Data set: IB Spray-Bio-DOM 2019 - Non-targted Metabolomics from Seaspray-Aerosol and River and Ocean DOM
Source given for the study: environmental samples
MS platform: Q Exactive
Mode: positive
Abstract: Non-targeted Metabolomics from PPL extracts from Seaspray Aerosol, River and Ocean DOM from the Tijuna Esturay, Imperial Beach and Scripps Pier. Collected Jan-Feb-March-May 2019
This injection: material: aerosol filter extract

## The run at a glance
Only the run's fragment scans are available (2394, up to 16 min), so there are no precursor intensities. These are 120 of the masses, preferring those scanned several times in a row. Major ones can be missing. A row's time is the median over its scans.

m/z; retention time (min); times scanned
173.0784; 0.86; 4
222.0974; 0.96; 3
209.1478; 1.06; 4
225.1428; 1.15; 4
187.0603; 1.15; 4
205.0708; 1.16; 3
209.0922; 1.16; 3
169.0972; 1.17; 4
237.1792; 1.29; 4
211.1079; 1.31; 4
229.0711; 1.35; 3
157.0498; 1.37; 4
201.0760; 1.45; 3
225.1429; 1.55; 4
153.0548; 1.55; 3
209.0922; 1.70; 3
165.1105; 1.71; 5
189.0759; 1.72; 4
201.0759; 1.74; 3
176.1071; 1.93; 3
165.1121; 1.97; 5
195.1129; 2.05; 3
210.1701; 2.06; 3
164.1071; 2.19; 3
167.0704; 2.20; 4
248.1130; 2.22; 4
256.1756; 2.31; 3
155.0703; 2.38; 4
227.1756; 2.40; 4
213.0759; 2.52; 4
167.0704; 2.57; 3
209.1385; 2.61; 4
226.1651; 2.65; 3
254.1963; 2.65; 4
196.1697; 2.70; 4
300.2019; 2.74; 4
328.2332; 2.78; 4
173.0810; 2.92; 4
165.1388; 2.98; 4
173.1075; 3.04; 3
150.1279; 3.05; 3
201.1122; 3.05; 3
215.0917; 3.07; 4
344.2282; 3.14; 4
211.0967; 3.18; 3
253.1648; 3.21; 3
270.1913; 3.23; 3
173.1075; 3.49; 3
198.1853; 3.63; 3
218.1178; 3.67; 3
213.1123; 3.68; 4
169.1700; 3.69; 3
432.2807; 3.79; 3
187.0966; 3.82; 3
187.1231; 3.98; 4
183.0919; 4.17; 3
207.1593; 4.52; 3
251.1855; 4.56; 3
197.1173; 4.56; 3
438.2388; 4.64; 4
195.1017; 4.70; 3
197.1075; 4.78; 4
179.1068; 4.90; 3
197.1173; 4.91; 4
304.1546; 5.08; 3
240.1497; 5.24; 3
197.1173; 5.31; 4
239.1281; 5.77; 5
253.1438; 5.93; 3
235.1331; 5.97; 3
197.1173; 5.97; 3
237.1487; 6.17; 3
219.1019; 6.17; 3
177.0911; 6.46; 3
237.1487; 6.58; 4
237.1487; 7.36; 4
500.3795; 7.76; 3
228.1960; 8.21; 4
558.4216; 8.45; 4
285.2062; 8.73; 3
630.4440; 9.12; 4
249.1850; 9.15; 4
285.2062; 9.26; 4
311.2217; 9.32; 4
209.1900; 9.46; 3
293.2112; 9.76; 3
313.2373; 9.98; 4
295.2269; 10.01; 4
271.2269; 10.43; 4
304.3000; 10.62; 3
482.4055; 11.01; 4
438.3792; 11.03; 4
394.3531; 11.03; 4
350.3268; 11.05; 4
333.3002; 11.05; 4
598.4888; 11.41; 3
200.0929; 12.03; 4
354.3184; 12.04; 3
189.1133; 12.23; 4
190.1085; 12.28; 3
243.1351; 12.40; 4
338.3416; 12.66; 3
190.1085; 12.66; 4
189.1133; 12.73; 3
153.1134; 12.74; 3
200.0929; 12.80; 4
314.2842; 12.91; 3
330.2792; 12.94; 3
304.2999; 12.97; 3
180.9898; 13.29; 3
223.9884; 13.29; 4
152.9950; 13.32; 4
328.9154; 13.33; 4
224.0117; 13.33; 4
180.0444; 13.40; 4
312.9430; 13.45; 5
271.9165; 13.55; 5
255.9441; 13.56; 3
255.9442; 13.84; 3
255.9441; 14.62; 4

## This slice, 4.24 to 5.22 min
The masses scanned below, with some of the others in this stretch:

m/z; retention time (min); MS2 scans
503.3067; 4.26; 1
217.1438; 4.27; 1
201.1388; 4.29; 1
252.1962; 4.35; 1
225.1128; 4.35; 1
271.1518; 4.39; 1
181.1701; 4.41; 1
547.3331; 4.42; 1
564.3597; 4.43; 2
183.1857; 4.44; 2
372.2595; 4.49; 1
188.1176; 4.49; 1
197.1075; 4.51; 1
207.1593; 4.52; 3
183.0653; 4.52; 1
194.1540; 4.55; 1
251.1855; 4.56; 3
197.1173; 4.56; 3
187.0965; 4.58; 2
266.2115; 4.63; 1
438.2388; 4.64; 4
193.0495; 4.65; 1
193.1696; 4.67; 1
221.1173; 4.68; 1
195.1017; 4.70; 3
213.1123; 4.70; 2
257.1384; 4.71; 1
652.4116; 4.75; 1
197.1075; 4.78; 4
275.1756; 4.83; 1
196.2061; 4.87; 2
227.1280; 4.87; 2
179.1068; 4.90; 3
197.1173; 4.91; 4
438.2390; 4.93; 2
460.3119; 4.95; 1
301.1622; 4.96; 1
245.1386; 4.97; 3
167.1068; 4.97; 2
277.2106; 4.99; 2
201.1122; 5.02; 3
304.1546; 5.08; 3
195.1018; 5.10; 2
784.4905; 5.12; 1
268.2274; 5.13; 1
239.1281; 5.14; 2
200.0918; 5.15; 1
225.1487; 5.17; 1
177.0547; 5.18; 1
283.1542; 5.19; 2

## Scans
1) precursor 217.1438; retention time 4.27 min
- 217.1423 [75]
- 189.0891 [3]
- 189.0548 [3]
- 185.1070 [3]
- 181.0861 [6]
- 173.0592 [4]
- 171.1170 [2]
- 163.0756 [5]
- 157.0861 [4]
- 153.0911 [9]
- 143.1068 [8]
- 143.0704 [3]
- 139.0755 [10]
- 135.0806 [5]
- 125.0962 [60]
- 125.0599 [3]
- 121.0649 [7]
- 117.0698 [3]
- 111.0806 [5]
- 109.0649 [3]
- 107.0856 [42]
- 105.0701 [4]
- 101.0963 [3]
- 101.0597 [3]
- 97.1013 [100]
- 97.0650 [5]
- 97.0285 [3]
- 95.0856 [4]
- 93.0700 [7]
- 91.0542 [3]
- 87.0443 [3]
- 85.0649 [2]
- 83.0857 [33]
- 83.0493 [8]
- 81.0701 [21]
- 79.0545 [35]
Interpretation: A weak lead: MG 8:0;O, C11H22O5, [M+H-H2O]+.
Peak formulas, by exact mass:
- 79.0545 C6H7+
- 81.0701 C6H9+
- 83.0493 C5H7O+
- 83.0857 C6H11+
- 93.0700 C7H9+
- 95.0856 C7H11+
- 97.0650 C6H9O+
- 97.1013 C7H13+
- 105.0701 C8H9+
- 107.0856 C8H11+
- 111.0806 C7H11O+
- 121.0649 C8H9O+
- 125.0962 C8H13O+ (C3H8O3 lost)
- 135.0806 C9H11O+
- 139.0755 C8H11O2+
- 143.1068 C8H15O2+ (C3H6O2 lost)
- 153.0911 C9H13O2+
- 217.1423 C11H21O4+ precursor

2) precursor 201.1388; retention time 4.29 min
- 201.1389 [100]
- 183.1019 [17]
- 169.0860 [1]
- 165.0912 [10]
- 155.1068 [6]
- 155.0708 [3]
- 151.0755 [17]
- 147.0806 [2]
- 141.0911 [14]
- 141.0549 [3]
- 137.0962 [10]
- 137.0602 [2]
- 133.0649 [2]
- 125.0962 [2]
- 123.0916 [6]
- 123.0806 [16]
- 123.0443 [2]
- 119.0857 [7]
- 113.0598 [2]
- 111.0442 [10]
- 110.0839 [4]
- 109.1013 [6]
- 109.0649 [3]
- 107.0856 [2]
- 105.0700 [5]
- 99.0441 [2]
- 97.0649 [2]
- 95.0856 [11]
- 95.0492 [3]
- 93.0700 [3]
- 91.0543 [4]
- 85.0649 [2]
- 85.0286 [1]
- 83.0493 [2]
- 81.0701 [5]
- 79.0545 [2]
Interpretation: Low-mass fragments fit 119.0857 C9H11+, 109.1013 C8H13+, 107.0856 C8H11+, 105.0700 C8H9+, 95.0856 C7H11+, 93.0700 C7H9+, 91.0543 C7H7+, 81.0701 C6H9+, 79.0545 C6H7+. Often a marker: 91.0543 (benzyl or tropylium); isomers are possible.

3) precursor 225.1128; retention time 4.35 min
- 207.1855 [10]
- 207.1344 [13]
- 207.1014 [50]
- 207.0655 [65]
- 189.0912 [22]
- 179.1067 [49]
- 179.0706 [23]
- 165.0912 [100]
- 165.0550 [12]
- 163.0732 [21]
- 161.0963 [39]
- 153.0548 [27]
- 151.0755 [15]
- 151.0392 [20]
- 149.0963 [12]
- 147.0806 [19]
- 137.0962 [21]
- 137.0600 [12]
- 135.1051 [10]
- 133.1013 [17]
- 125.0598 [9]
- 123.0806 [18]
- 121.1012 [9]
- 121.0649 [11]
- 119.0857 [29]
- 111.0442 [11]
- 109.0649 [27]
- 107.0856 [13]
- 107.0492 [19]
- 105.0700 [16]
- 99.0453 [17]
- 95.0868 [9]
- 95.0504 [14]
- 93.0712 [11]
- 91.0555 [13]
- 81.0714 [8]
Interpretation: Ion C12H17O4+, likely [M+H]+ of C12H16O4; structure open.
Peak formulas, by exact mass:
- 105.0700 C8H9+
- 107.0492 C7H7O+
- 107.0856 C8H11+
- 109.0649 C7H9O+
- 111.0442 C6H7O2+
- 119.0857 C9H11+
- 121.0649 C8H9O+
- 125.0598 C7H9O2+
- 137.0600 C8H9O2+ (C4H8O2 lost)
- 137.0962 C9H13O+ (C3H4O3 lost)
- 147.0806 C10H11O+ (C2H6O3 lost)
- 149.0963 C10H13O+ (C2H4O3 lost)
- 151.0392 C8H7O3+ (C4H10O lost)
- 151.0755 C9H11O2+ (C3H6O2 lost)
- 153.0548 C8H9O3+ (C4H8O lost)
- 161.0963 C11H13O+ (CH2O2 + H2O lost)
- 165.0550 C9H9O3+ (C3H8O lost)
- 165.0912 C10H13O2+ (C2H4O2 lost)
- 179.0706 C10H11O3+ (C2H6O lost)
- 179.1067 C11H15O2+ (CH2O2 lost)
- 189.0912 C12H13O2+ (2 H2O lost)
- 207.1014 C12H15O3+ (H2O lost)

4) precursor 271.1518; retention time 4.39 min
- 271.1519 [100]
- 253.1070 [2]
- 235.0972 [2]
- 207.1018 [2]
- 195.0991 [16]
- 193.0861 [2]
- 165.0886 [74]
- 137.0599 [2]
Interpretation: Ion C12H24NaO5+, likely [M+Na]+ of C12H24O5; structure open. This ion alone may not settle the call.
Peak formulas, by exact mass:
- 165.0886 C8H14NaO2+
- 195.0991 C9H16NaO3+ (C3H8O2 lost)
- 271.1519 C12H24NaO5+ precursor

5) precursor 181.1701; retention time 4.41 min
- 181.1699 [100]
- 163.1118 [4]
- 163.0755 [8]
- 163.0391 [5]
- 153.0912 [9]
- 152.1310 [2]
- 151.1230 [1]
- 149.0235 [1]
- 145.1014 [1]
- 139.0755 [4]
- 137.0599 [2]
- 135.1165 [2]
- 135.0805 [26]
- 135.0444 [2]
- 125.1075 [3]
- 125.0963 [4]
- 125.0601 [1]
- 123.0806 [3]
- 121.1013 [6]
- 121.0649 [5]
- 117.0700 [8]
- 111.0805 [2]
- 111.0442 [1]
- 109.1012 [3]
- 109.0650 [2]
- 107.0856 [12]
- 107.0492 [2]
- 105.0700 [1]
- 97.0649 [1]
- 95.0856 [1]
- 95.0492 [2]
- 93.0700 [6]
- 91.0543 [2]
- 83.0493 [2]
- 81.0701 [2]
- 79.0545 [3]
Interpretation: Tentative composition C11H21N2+. This scan alone may not settle the call.

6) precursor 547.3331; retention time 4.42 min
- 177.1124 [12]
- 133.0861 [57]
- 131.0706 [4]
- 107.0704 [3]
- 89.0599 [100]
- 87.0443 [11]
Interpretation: Likely dodecaethylene glycol, OCCOCCOCCOCCOCCOCCOCCOCCOCCOCCOCCOCCO (C24H50O13, [M+H]+). Likely class: Organooxygen compounds.
Peak formulas, by exact mass:
- 87.0443 C4H7O2+
- 89.0599 C4H9O2+ (*CCOCCO)
- 177.1124 C8H17O4+ (*CCOCCOCCOCCO)
Possible structures for C24H50O13 [M+H]+ (probability):
- dodecaethylene glycol, OCCOCCOCCOCCOCCOCCOCCOCCOCCOCCOCCOCCO 0.84
- other 0.16

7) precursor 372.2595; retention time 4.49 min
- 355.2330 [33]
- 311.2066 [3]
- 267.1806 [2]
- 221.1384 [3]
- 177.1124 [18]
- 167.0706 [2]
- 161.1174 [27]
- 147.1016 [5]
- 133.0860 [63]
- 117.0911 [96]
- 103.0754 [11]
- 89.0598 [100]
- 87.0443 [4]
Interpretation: Likely CCOCCOCCOCCOCCOCCOCCOCCO (C16H34O8, [M+NH4]+). Likely class: Organooxygen compounds.
Peak formulas, by exact mass:
- 89.0598 C4H9O2+
- 103.0754 C5H11O2+ (*COCCOCC)
- 117.0911 C6H13O2+ (*CCOCCOCC)
- 147.1016 C7H15O3+ (*COCCOCCOCC)
- 161.1174 C8H17O3+ (*CCOCCOCCOCC)
- 177.1124 C8H17O4+
- 355.2330 C16H35O8+ (NH3 lost)
Possible structures for C16H34O8 [M+NH4]+ (probability):
- CCOCCOCCOCCOCCOCCOCCOCCO 0.71
- other 0.29

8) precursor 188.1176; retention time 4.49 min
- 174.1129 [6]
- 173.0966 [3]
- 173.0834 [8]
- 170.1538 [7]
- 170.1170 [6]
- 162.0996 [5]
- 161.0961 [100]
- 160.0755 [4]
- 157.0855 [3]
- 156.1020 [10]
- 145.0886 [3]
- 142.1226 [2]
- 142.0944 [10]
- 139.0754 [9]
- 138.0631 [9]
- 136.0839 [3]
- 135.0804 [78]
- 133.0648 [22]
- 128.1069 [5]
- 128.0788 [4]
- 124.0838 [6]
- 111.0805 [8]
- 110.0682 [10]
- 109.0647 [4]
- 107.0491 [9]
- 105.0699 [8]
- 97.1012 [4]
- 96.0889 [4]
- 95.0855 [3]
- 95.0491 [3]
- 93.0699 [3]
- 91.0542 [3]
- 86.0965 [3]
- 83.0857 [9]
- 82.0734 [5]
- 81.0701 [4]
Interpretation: Low-mass fragments fit 174.1129 C8H16NO3+, 156.1020 C8H14NO2+, 135.0804 C9H11O+, 111.0805 C7H11O+, 105.0699 C8H9+, 83.0857 C6H11+.

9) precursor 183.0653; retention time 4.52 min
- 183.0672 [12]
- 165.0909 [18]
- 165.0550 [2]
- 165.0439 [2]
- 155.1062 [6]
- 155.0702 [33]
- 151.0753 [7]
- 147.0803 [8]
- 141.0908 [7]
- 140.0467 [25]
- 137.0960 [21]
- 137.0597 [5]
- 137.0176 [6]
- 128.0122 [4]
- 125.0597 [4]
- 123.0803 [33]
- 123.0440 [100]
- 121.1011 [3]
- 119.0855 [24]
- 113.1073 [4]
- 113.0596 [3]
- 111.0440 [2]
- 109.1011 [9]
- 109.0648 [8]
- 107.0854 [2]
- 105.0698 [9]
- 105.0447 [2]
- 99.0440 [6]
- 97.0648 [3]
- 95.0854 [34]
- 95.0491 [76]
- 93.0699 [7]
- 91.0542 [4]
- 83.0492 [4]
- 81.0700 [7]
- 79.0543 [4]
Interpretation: [M+H]+ of C9H10O4; a weak lead is Syringaldehyde, COc1cc(C=O)cc(OC)c1O or something close to it.
Peak formulas, by exact mass:
- 81.0700 C6H9+
- 83.0492 C5H7O+
- 93.0699 C7H9+ (C2H2O4 lost)
- 95.0491 C6H7O+ (C3H4O3 lost)
- 95.0854 C7H11+ (C2O4 lost)
- 99.0440 C5H7O2+ (C4H4O2 lost)
- 105.0698 C8H9+ (CH2O4 lost)
- 109.0648 C7H9O+ (C2H2O3 lost)
- 123.0440 C7H7O2+ (C2H4O2 lost)
- 125.0597 C7H9O2+ (C2H2O2 lost)
- 137.0597 C8H9O2+ (CH2O2 lost)
- 140.0467 C7H8O3+•
- 155.0702 C8H11O3+ (CO lost)
- 183.0672 C9H11O4+ precursor
Possible structures for C9H10O4 [M+H]+ (probability):
- Syringaldehyde, COc1cc(C=O)cc(OC)c1O 0.18
- other 0.82

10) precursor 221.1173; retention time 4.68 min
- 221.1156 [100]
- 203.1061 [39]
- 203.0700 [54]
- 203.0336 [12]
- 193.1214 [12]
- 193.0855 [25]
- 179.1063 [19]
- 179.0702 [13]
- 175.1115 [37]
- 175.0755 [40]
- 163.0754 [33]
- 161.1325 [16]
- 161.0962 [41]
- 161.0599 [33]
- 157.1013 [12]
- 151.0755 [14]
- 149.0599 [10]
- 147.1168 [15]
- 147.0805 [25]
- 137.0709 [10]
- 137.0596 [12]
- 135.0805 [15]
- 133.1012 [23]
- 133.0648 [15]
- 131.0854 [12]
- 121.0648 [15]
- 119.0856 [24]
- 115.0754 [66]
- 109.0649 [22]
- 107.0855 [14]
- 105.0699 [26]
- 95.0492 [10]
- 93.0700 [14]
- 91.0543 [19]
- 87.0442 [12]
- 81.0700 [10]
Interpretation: Neutral losses: H2O to 203.1061, CH2O2 to 175.1115, C2H6O to 175.0755, C2H4O2 to 161.0962. Low-mass fragments fit 161.1325 C12H17+, 157.1013 C12H13+, 151.0755 C9H11O2+, 147.1168 C11H15+, 135.0805 C9H11O+, 131.0854 C10H11+, 121.0648 C8H9O+, 119.0856 C9H11+, 115.0754 C6H11O2+, 109.0649 C7H9O+, 107.0855 C8H11+, 105.0699 C8H9+, 95.0492 C6H7O+, 93.0700 C7H9+, 91.0543 C7H7+, 87.0442 C4H7O2+, 81.0700 C6H9+. Often a marker: 91.0543 (benzyl or tropylium); isomers are possible.

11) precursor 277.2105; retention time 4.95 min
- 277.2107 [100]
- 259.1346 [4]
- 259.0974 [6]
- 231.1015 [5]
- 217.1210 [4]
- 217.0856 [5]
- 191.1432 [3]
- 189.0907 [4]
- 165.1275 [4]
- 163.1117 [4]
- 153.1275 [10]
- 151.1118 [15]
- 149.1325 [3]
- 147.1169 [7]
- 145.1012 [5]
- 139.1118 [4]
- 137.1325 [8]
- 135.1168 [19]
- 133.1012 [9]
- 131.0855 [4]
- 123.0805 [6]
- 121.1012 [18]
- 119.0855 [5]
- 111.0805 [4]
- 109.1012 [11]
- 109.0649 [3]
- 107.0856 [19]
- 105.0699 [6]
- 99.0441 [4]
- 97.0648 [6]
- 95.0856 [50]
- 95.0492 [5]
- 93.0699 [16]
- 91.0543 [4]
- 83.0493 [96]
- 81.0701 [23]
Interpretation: No annotation.

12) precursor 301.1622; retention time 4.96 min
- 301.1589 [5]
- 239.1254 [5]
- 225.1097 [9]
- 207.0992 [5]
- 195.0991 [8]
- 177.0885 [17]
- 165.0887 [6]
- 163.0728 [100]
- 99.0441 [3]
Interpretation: Ion C11H21N6O4+, likely [M+H]+ of C11H20N6O4; structure open.
Peak formulas, by exact mass:
- 163.0728 C6H7N6+
- 165.0887 C6H9N6+
- 195.0991 C7H11N6O+
- 207.0992 C8H11N6O+
- 225.1097 C8H13N6O2+ (C3H8O2 lost)
- 239.1254 C9H15N6O2+ (C2H6O2 lost)
- 301.1589 C11H21N6O4+ precursor
Possible structures (probability):
- COCNc1nc(N(CO)COC)nc(N(CO)COC)n1 as [M+H-H2O]+ 0.18
- COCNc1nc(NC(C)=O)nc(N(COC)COC)n1 as [M+H]+ 0.07
- COCN(CO)c1nc(NCO)nc(N(COC)COC)n1 as [M+H-H2O]+ 0.06
- COCNc1nc(N(C)COC)nc(N(C=O)COC)n1 as [M+H]+ 0.04
- other 0.65

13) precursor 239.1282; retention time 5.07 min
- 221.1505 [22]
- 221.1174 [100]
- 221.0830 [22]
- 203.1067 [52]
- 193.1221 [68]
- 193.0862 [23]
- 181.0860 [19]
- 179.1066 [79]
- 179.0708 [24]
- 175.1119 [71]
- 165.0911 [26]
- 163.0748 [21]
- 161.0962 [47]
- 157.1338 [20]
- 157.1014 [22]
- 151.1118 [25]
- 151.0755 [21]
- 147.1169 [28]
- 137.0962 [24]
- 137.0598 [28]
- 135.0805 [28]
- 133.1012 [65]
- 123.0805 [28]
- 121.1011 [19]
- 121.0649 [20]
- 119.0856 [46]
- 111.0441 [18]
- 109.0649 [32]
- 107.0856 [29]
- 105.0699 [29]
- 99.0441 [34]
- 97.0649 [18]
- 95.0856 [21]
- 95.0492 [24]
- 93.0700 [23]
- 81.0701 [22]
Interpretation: Neutral losses: H2O to 221.1174, CH2O2 to 193.1221, C2H4O2 to 179.1066, CH2O2 + H2O to 175.1119. Low-mass fragments fit 165.0911 C10H13O2+, 157.1338 C8H17N2O+, 151.1118 C10H15O+, 151.0755 C9H11O2+, 147.1169 C11H15+, 137.0962 C9H13O+, 137.0598 C8H9O2+, 135.0805 C9H11O+, 121.0649 C8H9O+, 119.0856 C9H11+, 111.0441 C6H7O2+, 109.0649 C7H9O+, 107.0856 C8H11+, 105.0699 C8H9+, 99.0441 C5H7O2+, 97.0649 C6H9O+, 95.0856 C7H11+, 95.0492 C6H7O+, 93.0700 C7H9+, 81.0701 C6H9+.

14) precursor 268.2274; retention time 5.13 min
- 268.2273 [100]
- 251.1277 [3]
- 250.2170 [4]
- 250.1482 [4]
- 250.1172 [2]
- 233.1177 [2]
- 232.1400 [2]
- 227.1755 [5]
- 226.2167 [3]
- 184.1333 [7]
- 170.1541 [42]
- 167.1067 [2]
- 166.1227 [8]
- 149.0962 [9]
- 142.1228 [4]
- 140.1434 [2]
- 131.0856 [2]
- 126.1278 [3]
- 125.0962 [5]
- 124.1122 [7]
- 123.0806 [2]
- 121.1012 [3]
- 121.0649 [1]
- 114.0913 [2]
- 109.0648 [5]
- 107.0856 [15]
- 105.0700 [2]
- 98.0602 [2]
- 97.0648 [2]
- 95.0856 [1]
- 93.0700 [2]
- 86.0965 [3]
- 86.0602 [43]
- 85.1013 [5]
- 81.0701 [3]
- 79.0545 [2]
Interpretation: The ion is C16H30NO2+.
Peak formulas, by exact mass:
- 79.0545 C6H7+
- 81.0701 C6H9+
- 85.1013 C6H13+
- 86.0602 C4H8NO+
- 86.0965 C5H12N+
- 93.0700 C7H9+
- 107.0856 C8H11+
- 109.0648 C7H9O+
- 114.0913 C6H12NO+
- 124.1122 C8H14N+
- 125.0962 C8H13O+
- 126.1278 C8H16N+
- 131.0856 C10H11+
- 142.1228 C8H16NO+
- 166.1227 C10H16NO+
- 170.1541 C10H20NO+ (C6H10O lost)
- 184.1333 C10H18NO2+ (C6H12 lost)
- 226.2167 C14H28NO+ (C2H2O lost)
- 250.2170 C16H28NO+ (H2O lost)
- 268.2273 C16H30NO2+ precursor

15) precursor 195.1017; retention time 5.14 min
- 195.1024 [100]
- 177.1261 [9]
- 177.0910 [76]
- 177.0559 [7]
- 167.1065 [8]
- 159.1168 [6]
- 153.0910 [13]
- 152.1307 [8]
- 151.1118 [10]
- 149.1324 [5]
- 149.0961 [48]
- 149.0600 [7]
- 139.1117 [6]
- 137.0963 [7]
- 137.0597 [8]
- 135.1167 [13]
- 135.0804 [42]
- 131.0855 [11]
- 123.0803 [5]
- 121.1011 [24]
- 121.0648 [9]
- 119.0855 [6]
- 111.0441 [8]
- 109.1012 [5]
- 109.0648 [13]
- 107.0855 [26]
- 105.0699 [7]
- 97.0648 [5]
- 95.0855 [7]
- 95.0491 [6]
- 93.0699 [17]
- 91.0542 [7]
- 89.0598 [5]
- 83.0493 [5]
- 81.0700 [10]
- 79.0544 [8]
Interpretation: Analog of Terrecyclic Acid (C=C1C(=O)CC2C3CCC(C(=O)O)C12CC3(C)C); mass difference -54.0470, -C4H6. Formula C11H14O3, [M+H]+. The scaffold is a hypothesis.
Peak formulas, by exact mass:
- 79.0544 C6H7+
- 81.0700 C6H9+
- 91.0542 C7H7+
- 93.0699 C7H9+
- 95.0855 C7H11+
- 105.0699 C8H9+ (C3H6O3 lost)
- 107.0855 C8H11+ (C3H4O3 lost)
- 109.0648 C7H9O+ (C4H6O2 lost)
- 111.0441 C6H7O2+ (C5H8O lost)
- 119.0855 C9H11+ (C2H4O3 lost)
- 121.0648 C8H9O+ (C3H6O2 lost)
- 131.0855 C10H11+ (CH2O2 + H2O lost)
- 135.0804 C9H11O+ (C2H4O2 lost)
- 149.0961 C10H13O+ (CH2O2 lost)
- 153.0910 C9H13O2+ (C2H2O lost)
- 167.1065 C10H15O2+ (CO lost)
- 177.0910 C11H13O2+ (H2O lost)
- 195.1024 C11H15O3+ precursor

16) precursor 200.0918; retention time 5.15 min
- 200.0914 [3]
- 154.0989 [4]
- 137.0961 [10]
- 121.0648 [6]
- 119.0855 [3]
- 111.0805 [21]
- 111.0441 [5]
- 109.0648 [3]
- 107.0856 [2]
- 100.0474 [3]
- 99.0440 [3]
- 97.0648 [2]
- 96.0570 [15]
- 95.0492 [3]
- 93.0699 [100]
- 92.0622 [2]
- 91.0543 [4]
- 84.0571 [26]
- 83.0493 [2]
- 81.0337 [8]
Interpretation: The ion is C9H14NO4+.
Peak formulas, by exact mass:
- 81.0337 C5H5O+
- 91.0543 C7H7+
- 93.0699 C7H9+
- 111.0441 C6H7O2+ (C3H7NO2 lost)
- 111.0805 C7H11O+ (C2H3NO3 lost)
- 121.0648 C8H9O+ (CH5NO3 lost)
- 200.0914 C9H14NO4+ precursor

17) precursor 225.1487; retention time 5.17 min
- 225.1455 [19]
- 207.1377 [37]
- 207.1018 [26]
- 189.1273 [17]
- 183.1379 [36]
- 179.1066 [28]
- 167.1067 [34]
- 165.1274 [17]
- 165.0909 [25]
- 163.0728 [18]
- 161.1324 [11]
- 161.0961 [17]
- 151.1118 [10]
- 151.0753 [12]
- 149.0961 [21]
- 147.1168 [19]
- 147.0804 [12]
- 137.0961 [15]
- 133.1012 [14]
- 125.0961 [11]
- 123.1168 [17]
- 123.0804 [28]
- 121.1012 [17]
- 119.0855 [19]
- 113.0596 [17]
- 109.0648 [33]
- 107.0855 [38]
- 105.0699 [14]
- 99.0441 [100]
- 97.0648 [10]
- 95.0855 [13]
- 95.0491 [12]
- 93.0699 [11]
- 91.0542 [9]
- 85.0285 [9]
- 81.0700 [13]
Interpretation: The ion is C13H21O3+.
Peak formulas, by exact mass:
- 81.0700 C6H9+
- 85.0285 C4H5O2+
- 91.0542 C7H7+
- 93.0699 C7H9+
- 95.0491 C6H7O+
- 95.0855 C7H11+
- 97.0648 C6H9O+
- 99.0441 C5H7O2+
- 105.0699 C8H9+
- 107.0855 C8H11+
- 109.0648 C7H9O+
- 113.0596 C6H9O2+
- 119.0855 C9H11+
- 123.1168 C9H15+
- 125.0961 C8H13O+
- 137.0961 C9H13O+ (C4H8O2 lost)
- 147.0804 C10H11O+
- 147.1168 C11H15+ (C2H6O3 lost)
- 149.0961 C10H13O+ (C3H8O2 lost)
- 151.0753 C9H11O2+ (C4H10O lost)
- 151.1118 C10H15O+ (C3H6O2 lost)
- 161.0961 C11H13O+
- 161.1324 C12H17+ (CH2O2 + H2O lost)
- 165.0909 C10H13O2+ (C3H8O lost)
- 165.1274 C11H17O+ (C2H4O2 lost)
- 167.1067 C10H15O2+ (C3H6O lost)
- 179.1066 C11H15O2+ (C2H6O lost)
- 183.1379 C11H19O2+ (C2H2O lost)
- 189.1273 C13H17O+ (2 H2O lost)
- 207.1377 C13H19O2+ (H2O lost)

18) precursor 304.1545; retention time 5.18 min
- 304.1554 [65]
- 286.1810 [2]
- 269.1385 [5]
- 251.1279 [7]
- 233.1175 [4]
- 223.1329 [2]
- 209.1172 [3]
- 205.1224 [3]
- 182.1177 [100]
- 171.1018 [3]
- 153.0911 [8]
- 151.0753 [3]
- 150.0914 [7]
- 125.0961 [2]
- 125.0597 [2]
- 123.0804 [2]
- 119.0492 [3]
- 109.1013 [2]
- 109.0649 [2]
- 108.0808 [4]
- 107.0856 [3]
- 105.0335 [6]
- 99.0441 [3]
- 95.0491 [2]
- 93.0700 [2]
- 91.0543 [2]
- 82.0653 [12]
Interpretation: Formula C17H21NO4, ion [M+H]+. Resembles Cocaine (COC(=O)C1C(OC(=O)c2ccccc2)CC2CCC1N2C) but not peak for peak; possibly an isomer.
Peak formulas, by exact mass:
- 82.0653 C5H8N+
- 91.0543 C7H7+
- 93.0700 C7H9+
- 105.0335 C7H5O+
- 108.0808 C7H10N+
- 119.0492 C8H7O+
- 150.0914 C9H12NO+
- 182.1177 C10H16NO2+
- 304.1554 C17H22NO4+ precursor

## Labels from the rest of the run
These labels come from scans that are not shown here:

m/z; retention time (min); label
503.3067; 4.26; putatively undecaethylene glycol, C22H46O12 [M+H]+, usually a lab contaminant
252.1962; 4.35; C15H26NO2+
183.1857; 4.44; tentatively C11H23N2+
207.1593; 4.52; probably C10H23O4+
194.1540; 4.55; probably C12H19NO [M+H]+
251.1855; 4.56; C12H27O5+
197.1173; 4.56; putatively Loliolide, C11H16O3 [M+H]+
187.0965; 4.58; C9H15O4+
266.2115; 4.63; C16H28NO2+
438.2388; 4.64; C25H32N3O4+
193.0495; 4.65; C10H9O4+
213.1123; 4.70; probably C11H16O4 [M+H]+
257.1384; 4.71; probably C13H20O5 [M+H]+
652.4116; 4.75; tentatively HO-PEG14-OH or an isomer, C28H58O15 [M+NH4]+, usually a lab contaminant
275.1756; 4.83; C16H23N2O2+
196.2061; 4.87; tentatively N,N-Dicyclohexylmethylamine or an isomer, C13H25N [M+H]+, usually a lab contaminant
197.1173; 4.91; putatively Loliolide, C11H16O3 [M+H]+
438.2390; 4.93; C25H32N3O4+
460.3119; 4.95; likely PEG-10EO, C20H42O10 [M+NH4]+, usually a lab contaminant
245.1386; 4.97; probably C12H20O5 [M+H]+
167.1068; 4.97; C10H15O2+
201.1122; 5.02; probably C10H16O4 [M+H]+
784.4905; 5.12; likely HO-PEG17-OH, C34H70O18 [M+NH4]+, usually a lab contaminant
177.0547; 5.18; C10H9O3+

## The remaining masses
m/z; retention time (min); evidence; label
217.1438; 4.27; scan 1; tentatively MG 8:0;O, C11H22O5 [M+H-H2O]+
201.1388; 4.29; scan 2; unlabelled
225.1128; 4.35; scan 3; probably C12H16O4 [M+H]+
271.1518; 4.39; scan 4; probably C12H24O5 [M+Na]+
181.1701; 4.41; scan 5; tentatively C11H21N2+
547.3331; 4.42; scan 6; likely dodecaethylene glycol, C24H50O13 [M+H]+, usually a lab contaminant
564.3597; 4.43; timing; probably [M+NH4]+ of the molecule that gives 547.3331 (likely dodecaethylene glycol), usually a lab contaminant
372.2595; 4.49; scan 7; likely CCOCCOCCOCCOCCOCCOCCOCCO, C16H34O8 [M+NH4]+, usually a lab contaminant
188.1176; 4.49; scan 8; unlabelled
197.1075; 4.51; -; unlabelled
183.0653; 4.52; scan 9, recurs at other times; tentatively Syringaldehyde or an isomer, C9H10O4 [M+H]+ (perhaps background, or a peak's tail)
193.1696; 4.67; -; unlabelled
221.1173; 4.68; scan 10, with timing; probably [M+H-2H2O]+ of the molecule that gives 257.1384 (C13H20O5)
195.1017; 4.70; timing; probably [M+H-H2O]+ of the molecule that gives 213.1123 (C11H16O4)
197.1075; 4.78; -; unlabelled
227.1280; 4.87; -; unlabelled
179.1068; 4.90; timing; probably [M+H-H2O]+ of the molecule that gives 197.1173 (putatively Loliolide)
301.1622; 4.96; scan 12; probably C11H20N6O4 [M+H]+
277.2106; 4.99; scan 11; unlabelled
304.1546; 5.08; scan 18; tentatively Cocaine or an isomer, C17H21NO4 [M+H]+
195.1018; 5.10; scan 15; probably C11H14O3 [M+H]+
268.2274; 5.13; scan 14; C16H30NO2+
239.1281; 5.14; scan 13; unlabelled
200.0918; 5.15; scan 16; C9H14NO4+
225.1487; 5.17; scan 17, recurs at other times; C13H21O3+ (perhaps background, or a peak's tail)
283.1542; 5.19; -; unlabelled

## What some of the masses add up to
- At 4.42 min, 2 masses probably come from one molecule, likely dodecaethylene glycol (C24H50O13), usually a lab contaminant: 547.3331 [M+H]+ and 564.3597 [M+NH4]+.
- At 4.70 min, 2 masses probably come from one molecule, C11H16O4: 213.1123 [M+H]+ and 195.1017 [M+H-H2O]+.
- At 4.71 min, 2 masses probably come from one molecule, C13H20O5: 257.1384 [M+H]+ and 221.1173 [M+H-2H2O]+.
- At 4.91 min, 2 masses probably come from one molecule, putatively Loliolide (C11H16O3): 197.1173 [M+H]+ and 179.1068 [M+H-H2O]+.